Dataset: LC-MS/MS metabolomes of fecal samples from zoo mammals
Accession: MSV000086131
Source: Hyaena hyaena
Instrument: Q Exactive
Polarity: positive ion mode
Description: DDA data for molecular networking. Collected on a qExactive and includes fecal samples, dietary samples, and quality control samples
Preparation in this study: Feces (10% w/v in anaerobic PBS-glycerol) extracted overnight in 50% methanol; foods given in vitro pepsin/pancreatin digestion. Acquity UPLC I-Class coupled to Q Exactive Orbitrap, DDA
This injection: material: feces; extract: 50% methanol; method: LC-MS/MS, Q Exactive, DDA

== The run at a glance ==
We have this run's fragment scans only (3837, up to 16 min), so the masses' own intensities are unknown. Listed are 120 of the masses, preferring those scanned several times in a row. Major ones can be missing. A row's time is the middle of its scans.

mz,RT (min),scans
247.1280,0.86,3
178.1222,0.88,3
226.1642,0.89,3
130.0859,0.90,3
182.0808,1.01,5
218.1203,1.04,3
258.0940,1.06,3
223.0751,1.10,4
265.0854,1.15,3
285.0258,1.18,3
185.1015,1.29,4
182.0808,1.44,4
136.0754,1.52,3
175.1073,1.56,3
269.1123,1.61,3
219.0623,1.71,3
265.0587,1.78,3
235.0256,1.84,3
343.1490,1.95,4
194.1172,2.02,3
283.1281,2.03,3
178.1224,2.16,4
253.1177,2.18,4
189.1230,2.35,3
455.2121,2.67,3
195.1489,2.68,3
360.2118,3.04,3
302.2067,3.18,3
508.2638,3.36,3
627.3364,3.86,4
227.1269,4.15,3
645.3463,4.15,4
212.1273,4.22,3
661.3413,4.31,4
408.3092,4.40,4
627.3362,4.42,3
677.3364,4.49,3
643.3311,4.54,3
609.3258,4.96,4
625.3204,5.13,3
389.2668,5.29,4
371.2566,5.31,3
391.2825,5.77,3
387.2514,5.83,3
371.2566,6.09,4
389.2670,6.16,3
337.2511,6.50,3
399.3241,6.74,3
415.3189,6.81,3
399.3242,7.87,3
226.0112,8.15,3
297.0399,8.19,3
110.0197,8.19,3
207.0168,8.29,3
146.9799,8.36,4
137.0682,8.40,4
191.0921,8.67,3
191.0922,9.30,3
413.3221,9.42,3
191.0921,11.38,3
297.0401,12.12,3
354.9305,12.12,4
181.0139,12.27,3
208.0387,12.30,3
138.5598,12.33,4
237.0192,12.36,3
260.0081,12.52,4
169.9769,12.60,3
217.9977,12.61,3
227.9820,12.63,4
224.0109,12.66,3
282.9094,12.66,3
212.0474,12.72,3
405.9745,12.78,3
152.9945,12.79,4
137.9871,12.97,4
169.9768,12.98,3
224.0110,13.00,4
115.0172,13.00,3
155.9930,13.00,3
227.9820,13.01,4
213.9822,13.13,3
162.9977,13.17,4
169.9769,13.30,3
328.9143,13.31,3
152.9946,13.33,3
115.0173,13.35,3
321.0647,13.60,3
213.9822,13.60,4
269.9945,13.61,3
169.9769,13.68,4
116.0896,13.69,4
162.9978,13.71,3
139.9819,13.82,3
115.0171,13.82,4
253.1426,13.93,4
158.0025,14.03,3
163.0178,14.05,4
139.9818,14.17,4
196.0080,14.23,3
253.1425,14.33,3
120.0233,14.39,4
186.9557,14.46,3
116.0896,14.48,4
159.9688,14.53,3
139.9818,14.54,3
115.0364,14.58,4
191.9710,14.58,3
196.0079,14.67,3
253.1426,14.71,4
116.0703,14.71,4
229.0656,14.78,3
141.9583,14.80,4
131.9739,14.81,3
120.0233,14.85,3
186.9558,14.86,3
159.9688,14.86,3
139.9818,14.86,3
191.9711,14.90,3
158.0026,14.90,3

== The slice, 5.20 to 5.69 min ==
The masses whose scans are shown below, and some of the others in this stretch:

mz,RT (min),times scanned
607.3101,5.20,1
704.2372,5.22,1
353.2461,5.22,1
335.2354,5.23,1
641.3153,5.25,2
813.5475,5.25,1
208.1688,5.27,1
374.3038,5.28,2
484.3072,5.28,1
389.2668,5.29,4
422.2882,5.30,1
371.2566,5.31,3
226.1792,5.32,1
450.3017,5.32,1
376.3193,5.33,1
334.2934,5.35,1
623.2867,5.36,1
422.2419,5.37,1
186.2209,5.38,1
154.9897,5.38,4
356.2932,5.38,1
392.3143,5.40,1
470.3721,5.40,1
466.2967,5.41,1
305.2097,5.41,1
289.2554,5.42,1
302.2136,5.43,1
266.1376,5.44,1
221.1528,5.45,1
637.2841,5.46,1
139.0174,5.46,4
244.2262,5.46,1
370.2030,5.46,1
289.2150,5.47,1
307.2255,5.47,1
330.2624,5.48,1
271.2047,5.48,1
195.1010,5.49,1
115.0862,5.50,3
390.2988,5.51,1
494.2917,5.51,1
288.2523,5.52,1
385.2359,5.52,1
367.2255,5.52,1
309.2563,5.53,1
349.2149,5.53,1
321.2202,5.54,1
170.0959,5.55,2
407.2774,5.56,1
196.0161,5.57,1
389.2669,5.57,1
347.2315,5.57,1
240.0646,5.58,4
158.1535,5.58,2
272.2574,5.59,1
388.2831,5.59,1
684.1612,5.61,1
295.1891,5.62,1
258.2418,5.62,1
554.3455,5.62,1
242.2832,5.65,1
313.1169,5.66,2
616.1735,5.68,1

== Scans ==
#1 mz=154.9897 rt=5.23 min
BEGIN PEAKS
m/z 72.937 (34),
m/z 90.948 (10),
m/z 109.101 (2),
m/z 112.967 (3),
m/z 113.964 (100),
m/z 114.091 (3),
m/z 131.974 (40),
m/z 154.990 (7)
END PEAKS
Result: Likely inorganic or metal-containing ion. Estimated probability 0.80.

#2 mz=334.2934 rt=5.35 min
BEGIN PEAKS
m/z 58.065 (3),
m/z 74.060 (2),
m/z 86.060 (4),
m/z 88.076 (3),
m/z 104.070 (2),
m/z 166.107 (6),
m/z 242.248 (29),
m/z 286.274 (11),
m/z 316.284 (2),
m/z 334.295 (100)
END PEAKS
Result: The ion is C18H40NO4+. Estimated probability 0.99. Likely class: Organonitrogen compounds.
Annotated peaks: 334.295 C18H40NO4+ precursor | 316.284 C18H38NO3+ (loss of H2O) | 286.274 C17H36NO2+ (loss of CH4O2) | 242.248 C15H32NO+ (loss of C3H8O3) | 166.107 C6H16NO4+ (loss of C12H24) | 104.070 C4H10NO2+ | 88.076 C4H10NO+ | 86.060 C4H8NO+ | 74.060 C3H8NO+ | 58.065 C3H8N+

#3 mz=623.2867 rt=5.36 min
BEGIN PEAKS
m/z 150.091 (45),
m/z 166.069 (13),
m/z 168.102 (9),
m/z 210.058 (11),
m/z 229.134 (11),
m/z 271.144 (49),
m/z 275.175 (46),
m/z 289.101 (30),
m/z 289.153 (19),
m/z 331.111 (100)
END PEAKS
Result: Tentative composition C33H43N4O6S+. Estimated probability 0.65.
Annotated peaks: 275.175 C16H23N2O2+ | 229.134 C14H17N2O+ | 210.058 C10H12NO2S+ | 168.102 C9H14NO2+ | 166.069 C9H12NS+ | 150.091 C9H12NO+

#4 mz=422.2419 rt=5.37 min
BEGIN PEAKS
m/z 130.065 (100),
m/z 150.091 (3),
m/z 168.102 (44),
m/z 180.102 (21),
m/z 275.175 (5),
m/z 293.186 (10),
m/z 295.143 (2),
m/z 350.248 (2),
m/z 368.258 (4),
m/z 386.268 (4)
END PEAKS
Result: Ion C25H32N3O3+, likely [M+H]+ of C25H31N3O3; structure open. Estimated probability 0.89.
Annotated peaks: 293.186 C16H25N2O3+ (loss of C9H7N) | 275.175 C16H23N2O2+ (loss of C9H9NO) | 180.102 C10H14NO2+ | 168.102 C9H14NO2+ | 130.065 C9H8N+

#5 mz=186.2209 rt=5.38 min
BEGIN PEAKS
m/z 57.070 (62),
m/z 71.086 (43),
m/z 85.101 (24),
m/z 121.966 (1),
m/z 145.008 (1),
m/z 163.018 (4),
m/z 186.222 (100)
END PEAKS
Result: The ion is C12H28N+. Estimated probability 1.00. Likely class: Organonitrogen compounds.
Annotated peaks: 186.222 C12H28N+ precursor | 85.101 C6H13+ (loss of C6H15N) | 71.086 C5H11+ (loss of C7H17N) | 57.070 C4H9+ (loss of C8H19N)

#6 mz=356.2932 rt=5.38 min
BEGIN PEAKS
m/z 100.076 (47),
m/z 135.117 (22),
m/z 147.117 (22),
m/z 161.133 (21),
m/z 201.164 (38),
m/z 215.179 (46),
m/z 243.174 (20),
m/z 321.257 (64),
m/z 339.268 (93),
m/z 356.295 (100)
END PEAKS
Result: The ion is C24H38NO+. Estimated probability 0.96. Likely class: Steroids and steroid derivatives.
Annotated peaks: 356.295 C24H38NO+ precursor | 339.268 C24H35O+ (loss of NH3) | 321.257 C24H33+ (loss of H2O + NH3) | 243.174 C17H23O+ (loss of C7H15N) | 215.179 C16H23+ (loss of C8H15NO) | 201.164 C15H21+ (loss of C9H17NO) | 161.133 C12H17+ (loss of C12H21NO) | 147.117 C11H15+ | 135.117 C10H15+ | 100.076 C5H10NO+

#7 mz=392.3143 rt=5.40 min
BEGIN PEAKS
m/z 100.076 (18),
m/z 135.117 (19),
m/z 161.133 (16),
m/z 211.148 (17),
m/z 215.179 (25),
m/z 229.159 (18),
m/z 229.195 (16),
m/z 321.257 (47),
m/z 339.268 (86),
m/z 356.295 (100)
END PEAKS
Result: The ion is C24H42NO3+. Estimated probability 0.93. Likely class: Steroids and steroid derivatives.
Annotated peaks: 356.295 C24H38NO+ (loss of 2 H2O) | 339.268 C24H35O+ (loss of 2 H2O + NH3) | 321.257 C24H33+ | 229.195 C17H25+ (loss of C7H17NO3) | 215.179 C16H23+ (loss of C8H19NO3) | 211.148 C16H19+ | 161.133 C12H17+ | 135.117 C10H15+ | 100.076 C5H10NO+

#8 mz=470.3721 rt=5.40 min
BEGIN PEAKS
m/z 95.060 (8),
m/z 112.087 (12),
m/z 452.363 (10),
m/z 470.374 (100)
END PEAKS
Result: Ion C29H48N3O2+, likely [M+H]+ of C29H47N3O2; structure open. Estimated probability 0.73. Likely class: Steroids and steroid derivatives.
Annotated peaks: 470.374 C29H48N3O2+ precursor | 452.363 C29H46N3O+ (loss of H2O) | 112.087 C5H10N3+ | 95.060 C5H7N2+

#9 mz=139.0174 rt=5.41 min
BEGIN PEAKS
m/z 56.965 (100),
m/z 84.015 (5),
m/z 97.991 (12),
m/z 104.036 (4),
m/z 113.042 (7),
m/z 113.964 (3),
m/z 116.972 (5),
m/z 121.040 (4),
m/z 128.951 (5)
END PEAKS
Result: Reads as calcium adduct ion (CaC4H7N2O+). Estimated probability 0.92.

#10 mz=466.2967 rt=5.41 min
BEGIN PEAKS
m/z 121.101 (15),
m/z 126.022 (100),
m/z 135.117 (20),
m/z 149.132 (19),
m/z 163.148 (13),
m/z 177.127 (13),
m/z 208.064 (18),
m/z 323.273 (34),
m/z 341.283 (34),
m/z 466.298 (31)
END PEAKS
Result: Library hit: Taurolithocholic acid; C26H45NO5S; [M+H-H2O]+; CC(CCC(=O)NCCS(=O)(=O)O)C1CCC2C3CCC4CC(O)CCC4(C)C3CCC12C. The isomer CC(CCC(=O)NCCS(=O)(=O)O)C1CCC2C3CCC4CCCCC4(C)C3CC(O)C12C fits about as well. Belongs to Steroids and steroid derivatives.
Annotated peaks: 466.298 C26H44NO4S+ precursor | 341.283 C24H37O+ (loss of C2H7NO3S) | 323.273 C24H35+ | 208.064 C7H14NO4S+ | 177.127 C12H17O+ | 163.148 C12H19+ | 149.132 C11H17+ | 135.117 C10H15+ | 126.022 C2H8NO3S+ | 121.101 C9H13+

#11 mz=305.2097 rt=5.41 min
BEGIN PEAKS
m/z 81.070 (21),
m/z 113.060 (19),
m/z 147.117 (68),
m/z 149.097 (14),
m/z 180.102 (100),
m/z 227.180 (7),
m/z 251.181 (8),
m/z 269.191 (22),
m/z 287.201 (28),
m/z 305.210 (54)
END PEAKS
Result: Ion C19H29O3+, likely [M+H]+ of C19H28O3; structure open. Estimated probability 0.89.
Annotated peaks: 305.210 C19H29O3+ precursor | 287.201 C19H27O2+ (loss of H2O) | 269.191 C19H25O+ (loss of 2 H2O) | 227.180 C17H23+ (loss of C2H6O3) | 149.097 C10H13O+ (loss of C9H16O2) | 147.117 C11H15+ (loss of C8H14O3) | 113.060 C6H9O2+ (loss of C13H20O) | 81.070 C6H9+
Structure candidates for C19H28O3 [M+H]+, most likely first: CC12C(=O)CCC1C1CCC3CC(O)CCC3(C)C1CC2=O, p=0.15 | 11-Ketoandrosterone, CC12CC(=O)C3C(CCC4CC(O)CCC43C)C1CCC2=O, p=0.14 | 7a hydroxy dhea, CC12CCC3C(C(O)C=C4CC(O)CCC43C)C1CCC2=O, p=0.12 | 1,2,4,5-Tetrahydrotestolactone, CC12CCC3C(CCC4CC(=O)CCC43C)C1CCC(=O)O2, p=0.07 | 3a,16a-Dihydroxyandrostenone, CC12CCC3C(CCC4CC(O)=CC(=O)C43C)C1CC(O)C2, p=0.07 | something else, p=0.45

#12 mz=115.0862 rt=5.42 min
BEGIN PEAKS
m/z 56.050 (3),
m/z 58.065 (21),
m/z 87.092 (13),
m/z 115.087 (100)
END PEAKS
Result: Tentatively 1,3-Dimethyl-2-imidazolidinone, CN1CCN(C)C1=O (C5H10N2O, [M+H]+). Estimated probability 0.68.
Annotated peaks: 115.087 C5H11N2O+ precursor | 87.092 C4H11N2+ (loss of CO) | 58.065 C3H8N+ (loss of C2H3NO) | 56.050 C3H6N+ (loss of C2H5NO)
Structure candidates for C5H10N2O [M+H]+, most likely first: 1,3-Dimethyl-2-imidazolidinone, CN1CCN(C)C1=O, p=0.68 | 1-methylpiperazin-2-one, CN1CCNCC1=O, p=0.07 | something else, p=0.25

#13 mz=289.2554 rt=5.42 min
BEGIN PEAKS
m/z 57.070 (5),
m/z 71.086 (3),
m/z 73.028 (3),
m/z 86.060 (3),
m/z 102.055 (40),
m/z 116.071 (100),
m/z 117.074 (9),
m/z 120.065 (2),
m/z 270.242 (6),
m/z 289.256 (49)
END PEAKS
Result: Likely 2-(dodecylamino)-3-hydroxybutanoic acid, CCCCCCCCCCCCNC(C(=O)O)C(C)O or a close isomer (C16H33NO3, [M+H]+). The selected precursor is its M+1 isotope peak. Estimated probability 0.73.

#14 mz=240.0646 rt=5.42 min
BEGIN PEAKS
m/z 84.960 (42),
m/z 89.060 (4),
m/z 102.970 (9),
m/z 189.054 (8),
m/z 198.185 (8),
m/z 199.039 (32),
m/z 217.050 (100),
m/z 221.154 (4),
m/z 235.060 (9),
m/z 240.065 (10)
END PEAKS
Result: Reads as calcium adduct ion (CaC8H14N3O3+). Estimated probability 0.84.

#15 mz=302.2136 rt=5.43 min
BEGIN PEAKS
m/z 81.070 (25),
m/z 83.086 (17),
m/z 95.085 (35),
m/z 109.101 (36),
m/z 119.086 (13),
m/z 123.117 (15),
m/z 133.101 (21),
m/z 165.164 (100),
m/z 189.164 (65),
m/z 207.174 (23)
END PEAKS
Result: Tentative composition C16H32NO2S+. Estimated probability 0.81.
Annotated peaks: 207.174 C14H23O+ | 189.164 C14H21+ | 165.164 C12H21+ (loss of C4H11NO2S) | 133.101 C10H13+ | 123.117 C9H15+ (loss of C7H17NO2S) | 119.086 C9H11+ | 109.101 C8H13+ (loss of C8H19NO2S) | 95.085 C7H11+ | 83.086 C6H11+ | 81.070 C6H9+

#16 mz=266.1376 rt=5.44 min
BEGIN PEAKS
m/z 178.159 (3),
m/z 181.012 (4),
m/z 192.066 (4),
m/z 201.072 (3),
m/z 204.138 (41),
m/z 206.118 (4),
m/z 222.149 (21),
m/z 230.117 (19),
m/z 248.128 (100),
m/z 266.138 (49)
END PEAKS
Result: The ion is C14H20NO4+. Estimated probability 0.99.
Annotated peaks: 266.138 C14H20NO4+ precursor | 248.128 C14H18NO3+ (loss of H2O) | 230.117 C14H16NO2+ (loss of 2 H2O) | 222.149 C13H20NO2+ (loss of CO2) | 204.138 C13H18NO+ (loss of CH2O3)

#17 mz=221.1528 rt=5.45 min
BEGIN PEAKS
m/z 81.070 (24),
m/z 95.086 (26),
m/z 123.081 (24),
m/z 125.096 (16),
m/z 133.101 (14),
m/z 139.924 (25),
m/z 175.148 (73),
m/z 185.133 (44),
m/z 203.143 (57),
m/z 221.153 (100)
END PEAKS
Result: The ion is C14H21O2+. Estimated probability 1.00.
Annotated peaks: 221.153 C14H21O2+ precursor | 203.143 C14H19O+ (loss of H2O) | 185.133 C14H17+ (loss of 2 H2O) | 175.148 C13H19+ (loss of CH2O2) | 133.101 C10H13+ (loss of C4H8O2) | 125.096 C8H13O+ (loss of C6H8O) | 123.081 C8H11O+ (loss of C6H10O) | 95.086 C7H11+ (loss of C7H10O2) | 81.070 C6H9+ (loss of C8H12O2)

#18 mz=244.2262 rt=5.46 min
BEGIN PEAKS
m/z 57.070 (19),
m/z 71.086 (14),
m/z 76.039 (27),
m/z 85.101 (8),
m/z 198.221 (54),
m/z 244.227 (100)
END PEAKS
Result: [M+H]+ of C14H29NO2; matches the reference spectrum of CCCCCCCCCCCCNCC(=O)O. Branching and double-bond position are not determined by this spectrum.
Annotated peaks: 244.227 C14H30NO2+ precursor | 198.221 C13H28N+ (loss of CH2O2) | 85.101 C6H13+ (loss of C8H17NO2) | 76.039 C2H6NO2+ (loss of C12H24) | 71.086 C5H11+ (loss of C9H19NO2) | 57.070 C4H9+ (loss of C10H21NO2)

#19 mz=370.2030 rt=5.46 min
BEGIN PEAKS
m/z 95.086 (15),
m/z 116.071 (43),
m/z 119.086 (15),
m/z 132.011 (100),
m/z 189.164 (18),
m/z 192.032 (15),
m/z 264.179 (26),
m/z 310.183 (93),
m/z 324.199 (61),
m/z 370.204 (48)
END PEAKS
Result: Ion C19H32NO4S+, likely [M+H]+ of C19H31NO4S; structure open. Estimated probability 0.87. Likely class: Carboxylic acids and derivatives.
Annotated peaks: 370.204 C19H32NO4S+ precursor | 324.199 C18H30NO2S+ (loss of CH2O2) | 310.183 C17H28NO2S+ (loss of C2H4O2) | 264.179 C16H26NS+ (loss of C3H6O4) | 192.032 C6H10NO4S+ (loss of C13H22) | 189.164 C14H21+ (loss of C5H11NO4S) | 132.011 C4H6NO2S+ | 119.086 C9H11+ | 116.071 C5H10NO2+ | 95.086 C7H11+

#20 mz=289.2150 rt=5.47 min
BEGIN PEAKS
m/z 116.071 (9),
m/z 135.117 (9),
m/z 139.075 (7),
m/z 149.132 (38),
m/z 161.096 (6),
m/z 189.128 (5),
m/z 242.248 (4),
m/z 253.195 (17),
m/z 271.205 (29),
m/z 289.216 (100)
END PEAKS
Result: The ion is C19H29O2+. Estimated probability 1.00.
Annotated peaks: 289.216 C19H29O2+ precursor | 271.205 C19H27O+ (loss of H2O) | 253.195 C19H25+ (loss of 2 H2O) | 189.128 C13H17O+ (loss of C6H12O) | 161.096 C11H13O+ (loss of C8H16O) | 149.132 C11H17+ (loss of C8H12O2) | 139.075 C8H11O2+ (loss of C11H18) | 135.117 C10H15+ (loss of C9H14O2)

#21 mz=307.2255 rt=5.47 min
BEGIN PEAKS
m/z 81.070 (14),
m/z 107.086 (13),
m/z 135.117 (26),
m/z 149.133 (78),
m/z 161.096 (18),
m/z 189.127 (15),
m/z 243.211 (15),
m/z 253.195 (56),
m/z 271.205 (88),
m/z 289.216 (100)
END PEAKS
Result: Ion C19H31O3+, likely [M+H]+ of C19H30O3; structure open. Estimated probability 0.91.
Annotated peaks: 289.216 C19H29O2+ (loss of H2O) | 271.205 C19H27O+ (loss of 2 H2O) | 253.195 C19H25+ (loss of 3 H2O) | 243.211 C18H27+ (loss of CH2O2 + H2O) | 189.127 C13H17O+ (loss of C6H14O2) | 161.096 C11H13O+ (loss of C8H18O2) | 149.133 C11H17+ (loss of C8H14O3) | 135.117 C10H15+ (loss of C9H16O3) | 107.086 C8H11+ | 81.070 C6H9+

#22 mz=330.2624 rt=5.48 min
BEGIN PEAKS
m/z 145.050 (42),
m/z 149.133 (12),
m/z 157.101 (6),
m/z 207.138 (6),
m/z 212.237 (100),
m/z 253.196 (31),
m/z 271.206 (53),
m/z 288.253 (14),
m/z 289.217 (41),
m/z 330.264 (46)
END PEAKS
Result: The ion is C18H36NO4+. Estimated probability 0.97.
Annotated peaks: 330.264 C18H36NO4+ precursor | 288.253 C16H34NO3+ (loss of C2H2O) | 212.237 C14H30N+ (loss of C4H6O4) | 157.101 C12H13+ | 149.133 C11H17+ | 145.050 C6H9O4+ (loss of C12H27N)

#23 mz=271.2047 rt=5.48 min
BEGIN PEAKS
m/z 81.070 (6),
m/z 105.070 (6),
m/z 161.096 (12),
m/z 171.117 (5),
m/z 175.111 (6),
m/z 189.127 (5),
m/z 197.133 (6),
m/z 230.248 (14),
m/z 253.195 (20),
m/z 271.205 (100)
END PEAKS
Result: Comes out with scan 21, and the two masses fit one molecule, C19H30O3, as [M+H]+ there and [M+H-2H2O]+ here. So this ion is probably C19H27O+.
Annotated peaks: 271.205 C19H27O+ precursor | 253.195 C19H25+ (loss of H2O) | 197.133 C15H17+ (loss of C4H10O) | 189.127 C13H17O+ (loss of C6H10) | 175.111 C12H15O+ (loss of C7H12) | 171.117 C13H15+ (loss of C6H12O) | 161.096 C11H13O+ (loss of C8H14) | 105.070 C8H9+ (loss of C11H18O) | 81.070 C6H9+ (loss of C13H18O)
Structure candidates, most likely first: CC12CCC3C(CCC4CC(O)CCC43C)C1C=CC2=O as [M+H-H2O]+, p=0.19 | CC12CCC3C(CCC4=CCCCC43C)C1CC(O)C2=O as [M+H-H2O]+, p=0.08 | CC12CCC3C(CCC4CC=CCC43C)C1C=CC2=O as [M+H]+, p=0.07 | something else, p=0.66

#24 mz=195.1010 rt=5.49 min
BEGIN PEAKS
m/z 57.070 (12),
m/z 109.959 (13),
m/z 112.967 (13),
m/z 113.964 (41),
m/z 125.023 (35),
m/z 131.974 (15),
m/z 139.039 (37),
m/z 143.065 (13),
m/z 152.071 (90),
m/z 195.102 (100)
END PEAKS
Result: Tentative composition C11H15O3+. Possibly formed in the source.

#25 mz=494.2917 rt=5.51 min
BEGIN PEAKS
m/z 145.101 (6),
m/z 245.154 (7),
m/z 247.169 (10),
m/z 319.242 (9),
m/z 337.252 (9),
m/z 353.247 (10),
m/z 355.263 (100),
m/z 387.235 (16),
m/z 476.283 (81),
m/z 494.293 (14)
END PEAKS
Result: Formula only (level 4): ion C27H44NO5S+; adduct uncertain.
Annotated peaks: 494.293 C27H44NO5S+ precursor | 476.283 C27H42NO4S+ (loss of H2O) | 387.235 C24H35O2S+ (loss of C3H9NO3) | 355.263 C24H35O2+ (loss of C3H9NO3S) | 353.247 C24H33O2+ | 337.252 C24H33O+ | 319.242 C24H31+ | 247.169 C16H23O2+ | 245.154 C16H21O2+ | 145.101 C11H13+

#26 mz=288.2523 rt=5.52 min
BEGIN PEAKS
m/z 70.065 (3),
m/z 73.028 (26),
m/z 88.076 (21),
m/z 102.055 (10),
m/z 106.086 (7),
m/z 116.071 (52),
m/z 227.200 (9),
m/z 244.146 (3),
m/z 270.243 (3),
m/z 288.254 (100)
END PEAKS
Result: Ion C16H34NO3+, likely [M+H]+ of C16H33NO3; structure open. Estimated probability 0.86. Likely class: Carboxylic acids and derivatives.
Annotated peaks: 288.254 C16H34NO3+ precursor | 270.243 C16H32NO2+ (loss of H2O) | 227.200 C14H27O2+ (loss of C2H7NO) | 116.071 C5H10NO2+ (loss of C11H24O) | 106.086 C4H12NO2+ (loss of C12H22O) | 102.055 C4H8NO2+ (loss of C12H26O) | 88.076 C4H10NO+ | 73.028 C3H5O2+ | 70.065 C4H8N+

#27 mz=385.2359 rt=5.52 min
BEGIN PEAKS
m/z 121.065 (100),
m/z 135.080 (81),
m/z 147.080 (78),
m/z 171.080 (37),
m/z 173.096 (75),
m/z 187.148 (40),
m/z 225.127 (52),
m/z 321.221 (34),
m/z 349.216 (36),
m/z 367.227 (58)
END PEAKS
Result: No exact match. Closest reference: prednisolone, CC12C=CC(=O)C=C1CCC1C2C(O)CC2(C)C1CCC2(O)C(=O)CO ([M+H-H2O]+ 343.1904), shifted by +42.0470 (+C3H6). 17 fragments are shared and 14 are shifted. Ion formula C24H33O4+. The scaffold is a hypothesis.
Annotated peaks: 367.227 C24H31O3+ (loss of H2O) | 349.216 C24H29O2+ (loss of 2 H2O) | 321.221 C23H29O+ (loss of CH2O2 + H2O) | 225.127 C16H17O+ (loss of C8H16O3) | 187.148 C14H19+ (loss of C10H14O4) | 173.096 C12H13O+ | 171.080 C12H11O+ | 147.080 C10H11O+ | 135.080 C9H11O+ | 121.065 C8H9O+

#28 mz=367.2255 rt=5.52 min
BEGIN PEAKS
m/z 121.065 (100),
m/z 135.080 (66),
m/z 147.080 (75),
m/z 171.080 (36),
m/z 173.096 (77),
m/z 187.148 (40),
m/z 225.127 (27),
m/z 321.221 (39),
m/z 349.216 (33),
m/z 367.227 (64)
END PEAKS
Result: The ion is C24H31O3+. Estimated probability 1.00. Likely class: Steroids and steroid derivatives.
Annotated peaks: 367.227 C24H31O3+ precursor | 349.216 C24H29O2+ (loss of H2O) | 321.221 C23H29O+ (loss of CH2O2) | 225.127 C16H17O+ (loss of C8H14O2) | 187.148 C14H19+ (loss of C10H12O3) | 173.096 C12H13O+ (loss of C12H18O2) | 171.080 C12H11O+ (loss of C12H20O2) | 147.080 C10H11O+ | 135.080 C9H11O+ | 121.065 C8H9O+

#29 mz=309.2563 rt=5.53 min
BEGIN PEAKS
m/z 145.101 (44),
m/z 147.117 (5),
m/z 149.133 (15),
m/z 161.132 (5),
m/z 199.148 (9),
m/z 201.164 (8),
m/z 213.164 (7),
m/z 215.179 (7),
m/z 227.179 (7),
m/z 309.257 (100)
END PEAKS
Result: The ion is C23H33+. Possibly formed in the source. Estimated probability 0.96.
Annotated peaks: 309.257 C23H33+ precursor | 227.179 C17H23+ (loss of C6H10) | 215.179 C16H23+ (loss of C7H10) | 213.164 C16H21+ (loss of C7H12) | 201.164 C15H21+ (loss of C8H12) | 199.148 C15H19+ (loss of C8H14) | 161.132 C12H17+ (loss of C11H16) | 149.133 C11H17+ (loss of C12H16) | 147.117 C11H15+ (loss of C12H18) | 145.101 C11H13+ (loss of C12H20)

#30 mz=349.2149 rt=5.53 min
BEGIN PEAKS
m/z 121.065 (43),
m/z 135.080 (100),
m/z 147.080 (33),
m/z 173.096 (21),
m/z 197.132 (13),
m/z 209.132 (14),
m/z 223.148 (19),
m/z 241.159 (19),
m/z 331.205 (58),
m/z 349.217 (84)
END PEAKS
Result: The ion is C24H29O2+. Estimated probability 0.99.
Annotated peaks: 349.217 C24H29O2+ precursor | 331.205 C24H27O+ (loss of H2O) | 241.159 C17H21O+ (loss of C7H8O) | 223.148 C17H19+ (loss of C7H10O2) | 209.132 C16H17+ (loss of C8H12O2) | 197.132 C15H17+ (loss of C9H12O2) | 173.096 C12H13O+ (loss of C12H16O) | 147.080 C10H11O+ | 135.080 C9H11O+ | 121.065 C8H9O+

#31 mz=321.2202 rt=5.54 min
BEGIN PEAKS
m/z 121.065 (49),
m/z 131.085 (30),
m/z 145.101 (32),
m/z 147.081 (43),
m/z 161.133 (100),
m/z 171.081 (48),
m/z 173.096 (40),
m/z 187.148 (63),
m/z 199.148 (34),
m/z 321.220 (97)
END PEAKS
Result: Tentative composition C23H29O+. Estimated probability 0.69.
Annotated peaks: 321.220 C23H29O+ precursor | 199.148 C15H19+ (loss of C8H10O) | 187.148 C14H19+ (loss of C9H10O) | 173.096 C12H13O+ (loss of C11H16) | 171.081 C12H11O+ (loss of C11H18) | 161.133 C12H17+ (loss of C11H12O) | 147.081 C10H11O+ (loss of C13H18) | 145.101 C11H13+ (loss of C12H16O) | 131.085 C10H11+ (loss of C13H18O) | 121.065 C8H9O+

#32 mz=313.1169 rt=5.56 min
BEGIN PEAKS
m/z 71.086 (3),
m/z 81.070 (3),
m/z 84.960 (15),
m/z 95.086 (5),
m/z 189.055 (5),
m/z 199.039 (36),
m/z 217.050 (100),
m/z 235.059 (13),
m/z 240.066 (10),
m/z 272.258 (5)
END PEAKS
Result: Ranked ion formulas (unconfirmed): C17H17N2O4+, score 0.43.

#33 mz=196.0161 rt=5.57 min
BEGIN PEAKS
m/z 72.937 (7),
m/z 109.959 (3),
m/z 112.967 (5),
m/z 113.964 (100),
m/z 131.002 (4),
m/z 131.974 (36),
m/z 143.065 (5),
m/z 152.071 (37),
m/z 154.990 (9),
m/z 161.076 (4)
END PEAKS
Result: Reads as iron adduct ion (FeC6H10N3O+). Estimated probability 0.86.

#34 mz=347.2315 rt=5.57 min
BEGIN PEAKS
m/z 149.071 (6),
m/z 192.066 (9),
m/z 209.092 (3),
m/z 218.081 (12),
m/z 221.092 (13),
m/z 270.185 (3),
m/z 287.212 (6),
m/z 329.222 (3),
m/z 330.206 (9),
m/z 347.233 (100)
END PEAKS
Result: Ion C20H31N2O3+, likely [M+H]+ of C20H30N2O3; structure open. Estimated probability 0.88.
Annotated peaks: 347.233 C20H31N2O3+ precursor | 330.206 C20H28NO3+ (loss of NH3) | 329.222 C20H29N2O2+ (loss of H2O) | 287.212 C18H27N2O+ (loss of C2H4O2) | 270.185 C18H24NO+ (loss of C2H7NO2) | 221.092 C11H13N2O3+ (loss of C9H18) | 218.081 C12H12NO3+ (loss of C8H19N) | 209.092 C10H13N2O3+ (loss of C10H18) | 192.066 C10H10NO3+ (loss of C10H21N) | 149.071 C8H9N2O+ (loss of C12H22O2)

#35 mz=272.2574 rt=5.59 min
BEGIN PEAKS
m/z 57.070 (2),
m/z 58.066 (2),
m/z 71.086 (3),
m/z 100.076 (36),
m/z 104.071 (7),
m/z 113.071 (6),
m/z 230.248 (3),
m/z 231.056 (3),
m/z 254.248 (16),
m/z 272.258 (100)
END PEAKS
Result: Ion C16H34NO2+, likely [M+H]+ of C16H33NO2; structure open. Estimated probability 0.92.
Annotated peaks: 272.258 C16H34NO2+ precursor | 254.248 C16H32NO+ (loss of H2O) | 230.248 C14H32NO+ (loss of C2H2O) | 104.071 C4H10NO2+ (loss of C12H24) | 100.076 C5H10NO+ (loss of C11H24O) | 71.086 C5H11+ | 58.066 C3H8N+ | 57.070 C4H9+
Structure candidates for C16H33NO2 [M+H]+, most likely first: 4-dodecyl-4-oxidomorpholin-4-ium, CCCCCCCCCCCC[N+]1([O-])CCOCC1, p=0.23 | something else, p=0.77

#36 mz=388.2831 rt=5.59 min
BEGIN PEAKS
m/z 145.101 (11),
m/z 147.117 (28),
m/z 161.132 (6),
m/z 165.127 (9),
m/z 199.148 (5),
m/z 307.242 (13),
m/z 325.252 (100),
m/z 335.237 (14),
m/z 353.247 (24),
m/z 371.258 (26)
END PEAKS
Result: The ion is C24H38NO3+. Estimated probability 1.00. Likely class: Steroids and steroid derivatives.
Annotated peaks: 371.258 C24H35O3+ (loss of NH3) | 353.247 C24H33O2+ (loss of H2O + NH3) | 335.237 C24H31O+ (loss of 2 H2O + NH3) | 325.252 C23H33O+ (loss of CH5NO2) | 307.242 C23H31+ | 199.148 C15H19+ (loss of C9H19NO3) | 165.127 C11H17O+ | 161.132 C12H17+ | 147.117 C11H15+ | 145.101 C11H13+

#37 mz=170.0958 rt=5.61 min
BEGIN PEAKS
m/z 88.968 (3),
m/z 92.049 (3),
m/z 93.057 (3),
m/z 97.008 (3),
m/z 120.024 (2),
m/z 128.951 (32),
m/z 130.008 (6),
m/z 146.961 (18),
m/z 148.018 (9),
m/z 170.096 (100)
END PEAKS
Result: Tentative composition C12H12N+.

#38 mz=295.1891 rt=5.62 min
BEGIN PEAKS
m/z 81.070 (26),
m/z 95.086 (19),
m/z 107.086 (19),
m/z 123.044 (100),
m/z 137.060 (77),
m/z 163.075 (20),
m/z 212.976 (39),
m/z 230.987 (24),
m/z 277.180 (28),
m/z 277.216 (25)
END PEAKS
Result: Ion C17H27O4+, likely [M+H]+ of C17H26O4; structure open. Estimated probability 0.86.
Annotated peaks: 277.180 C17H25O3+ (loss of H2O) | 163.075 C10H11O2+ (loss of C7H16O2) | 137.060 C8H9O2+ (loss of C9H18O2) | 123.044 C7H7O2+ (loss of C10H20O2) | 107.086 C8H11+ (loss of C9H16O4) | 95.086 C7H11+ | 81.070 C6H9+
Structure candidates for C17H26O4 [M+H]+, most likely first: O=C(O)CCCCCCCCCCc1cc(O)cc(O)c1 (in silico), p=0.17 | 11-(3,4-dihydroxyphenyl)undecanoic acid, O=C(O)CCCCCCCCCCc1ccc(O)c(O)c1, p=0.08 | something else, p=0.75

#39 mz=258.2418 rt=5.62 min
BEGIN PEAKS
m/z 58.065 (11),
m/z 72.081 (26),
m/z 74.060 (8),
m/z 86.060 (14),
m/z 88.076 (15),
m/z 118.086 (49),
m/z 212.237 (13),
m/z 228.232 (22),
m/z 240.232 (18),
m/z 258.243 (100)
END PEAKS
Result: The ion is C15H32NO2+. Estimated probability 0.98.
Annotated peaks: 258.243 C15H32NO2+ precursor | 240.232 C15H30NO+ (loss of H2O) | 228.232 C14H30NO+ (loss of CH2O) | 212.237 C14H30N+ (loss of CH2O2) | 118.086 C5H12NO2+ (loss of C10H20) | 88.076 C4H10NO+ (loss of C11H22O) | 86.060 C4H8NO+ (loss of C11H24O) | 74.060 C3H8NO+ (loss of C12H24O) | 72.081 C4H10N+ (loss of C11H22O2) | 58.065 C3H8N+

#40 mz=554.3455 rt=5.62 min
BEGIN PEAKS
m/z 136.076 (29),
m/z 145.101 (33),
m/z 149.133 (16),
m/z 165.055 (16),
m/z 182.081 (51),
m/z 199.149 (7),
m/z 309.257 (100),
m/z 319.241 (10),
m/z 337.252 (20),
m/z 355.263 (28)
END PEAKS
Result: Ion C33H48NO6+, likely [M+H]+ of C33H47NO6; structure open. Estimated probability 0.93. Likely class: Steroids and steroid derivatives.
Annotated peaks: 355.263 C24H35O2+ (loss of C9H13NO4) | 337.252 C24H33O+ | 319.241 C24H31+ | 309.257 C23H33+ | 199.149 C15H19+ | 182.081 C9H12NO3+ | 165.055 C9H9O3+ | 149.133 C11H17+ | 145.101 C11H13+ | 136.076 C8H10NO+
Structure candidates for C33H47NO6 [M+H]+, most likely first: CC(CCC(=O)NC(Cc1ccc(O)cc1)C(=O)O)C1CCC2C3CCC4CC(O)CCC4(C)C3CC(=O)C12C (in silico), p=0.19 | something else, p=0.81

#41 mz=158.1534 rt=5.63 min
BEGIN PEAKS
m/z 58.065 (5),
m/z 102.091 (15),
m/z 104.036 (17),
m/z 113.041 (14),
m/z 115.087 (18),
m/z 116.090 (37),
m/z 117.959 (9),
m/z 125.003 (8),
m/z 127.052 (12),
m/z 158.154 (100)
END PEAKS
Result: Tentative composition C9H20NO+.

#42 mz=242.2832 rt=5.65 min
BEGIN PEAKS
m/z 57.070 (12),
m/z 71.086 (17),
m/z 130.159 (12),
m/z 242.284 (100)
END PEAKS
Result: The ion is C16H36N+. Estimated probability 1.00. Likely class: Organonitrogen compounds.
Annotated peaks: 242.284 C16H36N+ precursor | 130.159 C8H20N+ (loss of C8H16) | 71.086 C5H11+ (loss of C11H25N) | 57.070 C4H9+ (loss of C12H27N)

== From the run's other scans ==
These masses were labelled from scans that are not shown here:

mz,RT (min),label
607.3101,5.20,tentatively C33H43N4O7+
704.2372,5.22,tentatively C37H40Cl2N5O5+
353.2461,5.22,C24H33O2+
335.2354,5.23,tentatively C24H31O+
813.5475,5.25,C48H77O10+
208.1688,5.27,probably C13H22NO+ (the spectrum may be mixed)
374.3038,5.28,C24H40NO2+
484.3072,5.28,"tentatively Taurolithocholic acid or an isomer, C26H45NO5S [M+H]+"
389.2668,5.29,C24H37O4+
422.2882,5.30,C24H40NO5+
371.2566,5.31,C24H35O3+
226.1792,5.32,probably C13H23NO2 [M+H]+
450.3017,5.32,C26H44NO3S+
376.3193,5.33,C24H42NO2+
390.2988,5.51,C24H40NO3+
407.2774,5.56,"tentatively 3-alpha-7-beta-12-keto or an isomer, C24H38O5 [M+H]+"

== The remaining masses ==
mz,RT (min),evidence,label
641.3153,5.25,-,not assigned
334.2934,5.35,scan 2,C18H40NO4+
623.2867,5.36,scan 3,tentatively C33H43N4O6S+
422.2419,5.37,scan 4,probably C25H31N3O3 [M+H]+
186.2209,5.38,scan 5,C12H28N+
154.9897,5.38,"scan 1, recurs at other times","probably an inorganic or metal-containing ion (perhaps background, or a peak's tail)"
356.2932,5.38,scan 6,C24H38NO+
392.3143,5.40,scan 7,C24H42NO3+
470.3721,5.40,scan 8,probably C29H47N3O2 [M+H]+
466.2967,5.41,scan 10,"putatively Taurolithocholic acid or an isomer, C26H45NO5S [M+H-H2O]+"
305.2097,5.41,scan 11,probably C19H28O3 [M+H]+
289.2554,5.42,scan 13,perhaps an isotope peak of C16H34NO3+
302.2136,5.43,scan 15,tentatively C16H32NO2S+
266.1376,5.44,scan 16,C14H20NO4+
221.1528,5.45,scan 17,C14H21O2+
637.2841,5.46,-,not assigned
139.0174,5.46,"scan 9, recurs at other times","probably a calcium adduct ion (perhaps background, or a peak's tail)"
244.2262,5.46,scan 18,"putatively CCCCCCCCCCCCNCC(=O)O or an isomer, C14H29NO2 [M+H]+, usually a lab contaminant"
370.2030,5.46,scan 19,probably C19H31NO4S [M+H]+
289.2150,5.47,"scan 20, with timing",probably [M+H-H2O]+ of the molecule that gives 307.2255 (C19H30O3)
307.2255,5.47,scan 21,probably C19H30O3 [M+H]+
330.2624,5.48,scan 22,C18H36NO4+
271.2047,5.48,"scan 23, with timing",probably [M+H-2H2O]+ of the molecule that gives 307.2255 (C19H30O3)
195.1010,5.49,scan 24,tentatively C11H15O3+
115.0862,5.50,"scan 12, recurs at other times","tentatively 1,3-Dimethyl-2-imidazolidinone, C5H10N2O [M+H]+ (perhaps background, or a peak's tail)"
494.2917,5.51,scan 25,C27H44NO5S+
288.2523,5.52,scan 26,probably C16H33NO3 [M+H]+
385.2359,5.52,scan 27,C24H33O4+
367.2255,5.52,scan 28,C24H31O3+
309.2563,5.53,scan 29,probably C23H33+
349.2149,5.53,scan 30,C24H29O2+
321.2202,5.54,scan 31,tentatively C23H29O+
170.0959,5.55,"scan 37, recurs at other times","tentatively C12H12N+ (perhaps background, or a peak's tail)"
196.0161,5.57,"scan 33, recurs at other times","probably an iron adduct ion (perhaps background, or a peak's tail)"
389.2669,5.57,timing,probably [M+H-H2O]+ of the molecule that gives 407.2774 (tentatively 3-alpha-7-beta-12-keto or an isomer)
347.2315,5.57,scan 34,probably C20H30N2O3 [M+H]+
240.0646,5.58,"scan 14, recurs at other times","probably a calcium adduct ion (perhaps background, or a peak's tail)"
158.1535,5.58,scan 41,tentatively C9H20NO+
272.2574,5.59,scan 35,probably C16H33NO2 [M+H]+
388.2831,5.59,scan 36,C24H38NO3+
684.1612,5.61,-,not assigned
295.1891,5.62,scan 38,probably C17H26O4 [M+H]+
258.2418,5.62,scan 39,C15H32NO2+
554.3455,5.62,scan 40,probably C33H47NO6 [M+H]+
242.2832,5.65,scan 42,C16H36N+
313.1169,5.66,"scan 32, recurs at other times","not assigned (perhaps background, or a peak's tail)"
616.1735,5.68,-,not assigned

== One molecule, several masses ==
- At 5.47 min, 3 masses probably come from one molecule, C19H30O3: 307.2255 [M+H]+, 289.2150 [M+H-H2O]+ and 271.2047 [M+H-2H2O]+.
- At 5.56 min, 2 masses probably come from one molecule, tentatively 3-alpha-7-beta-12-keto or an isomer (C24H38O5): 407.2774 [M+H]+ and 389.2669 [M+H-H2O]+.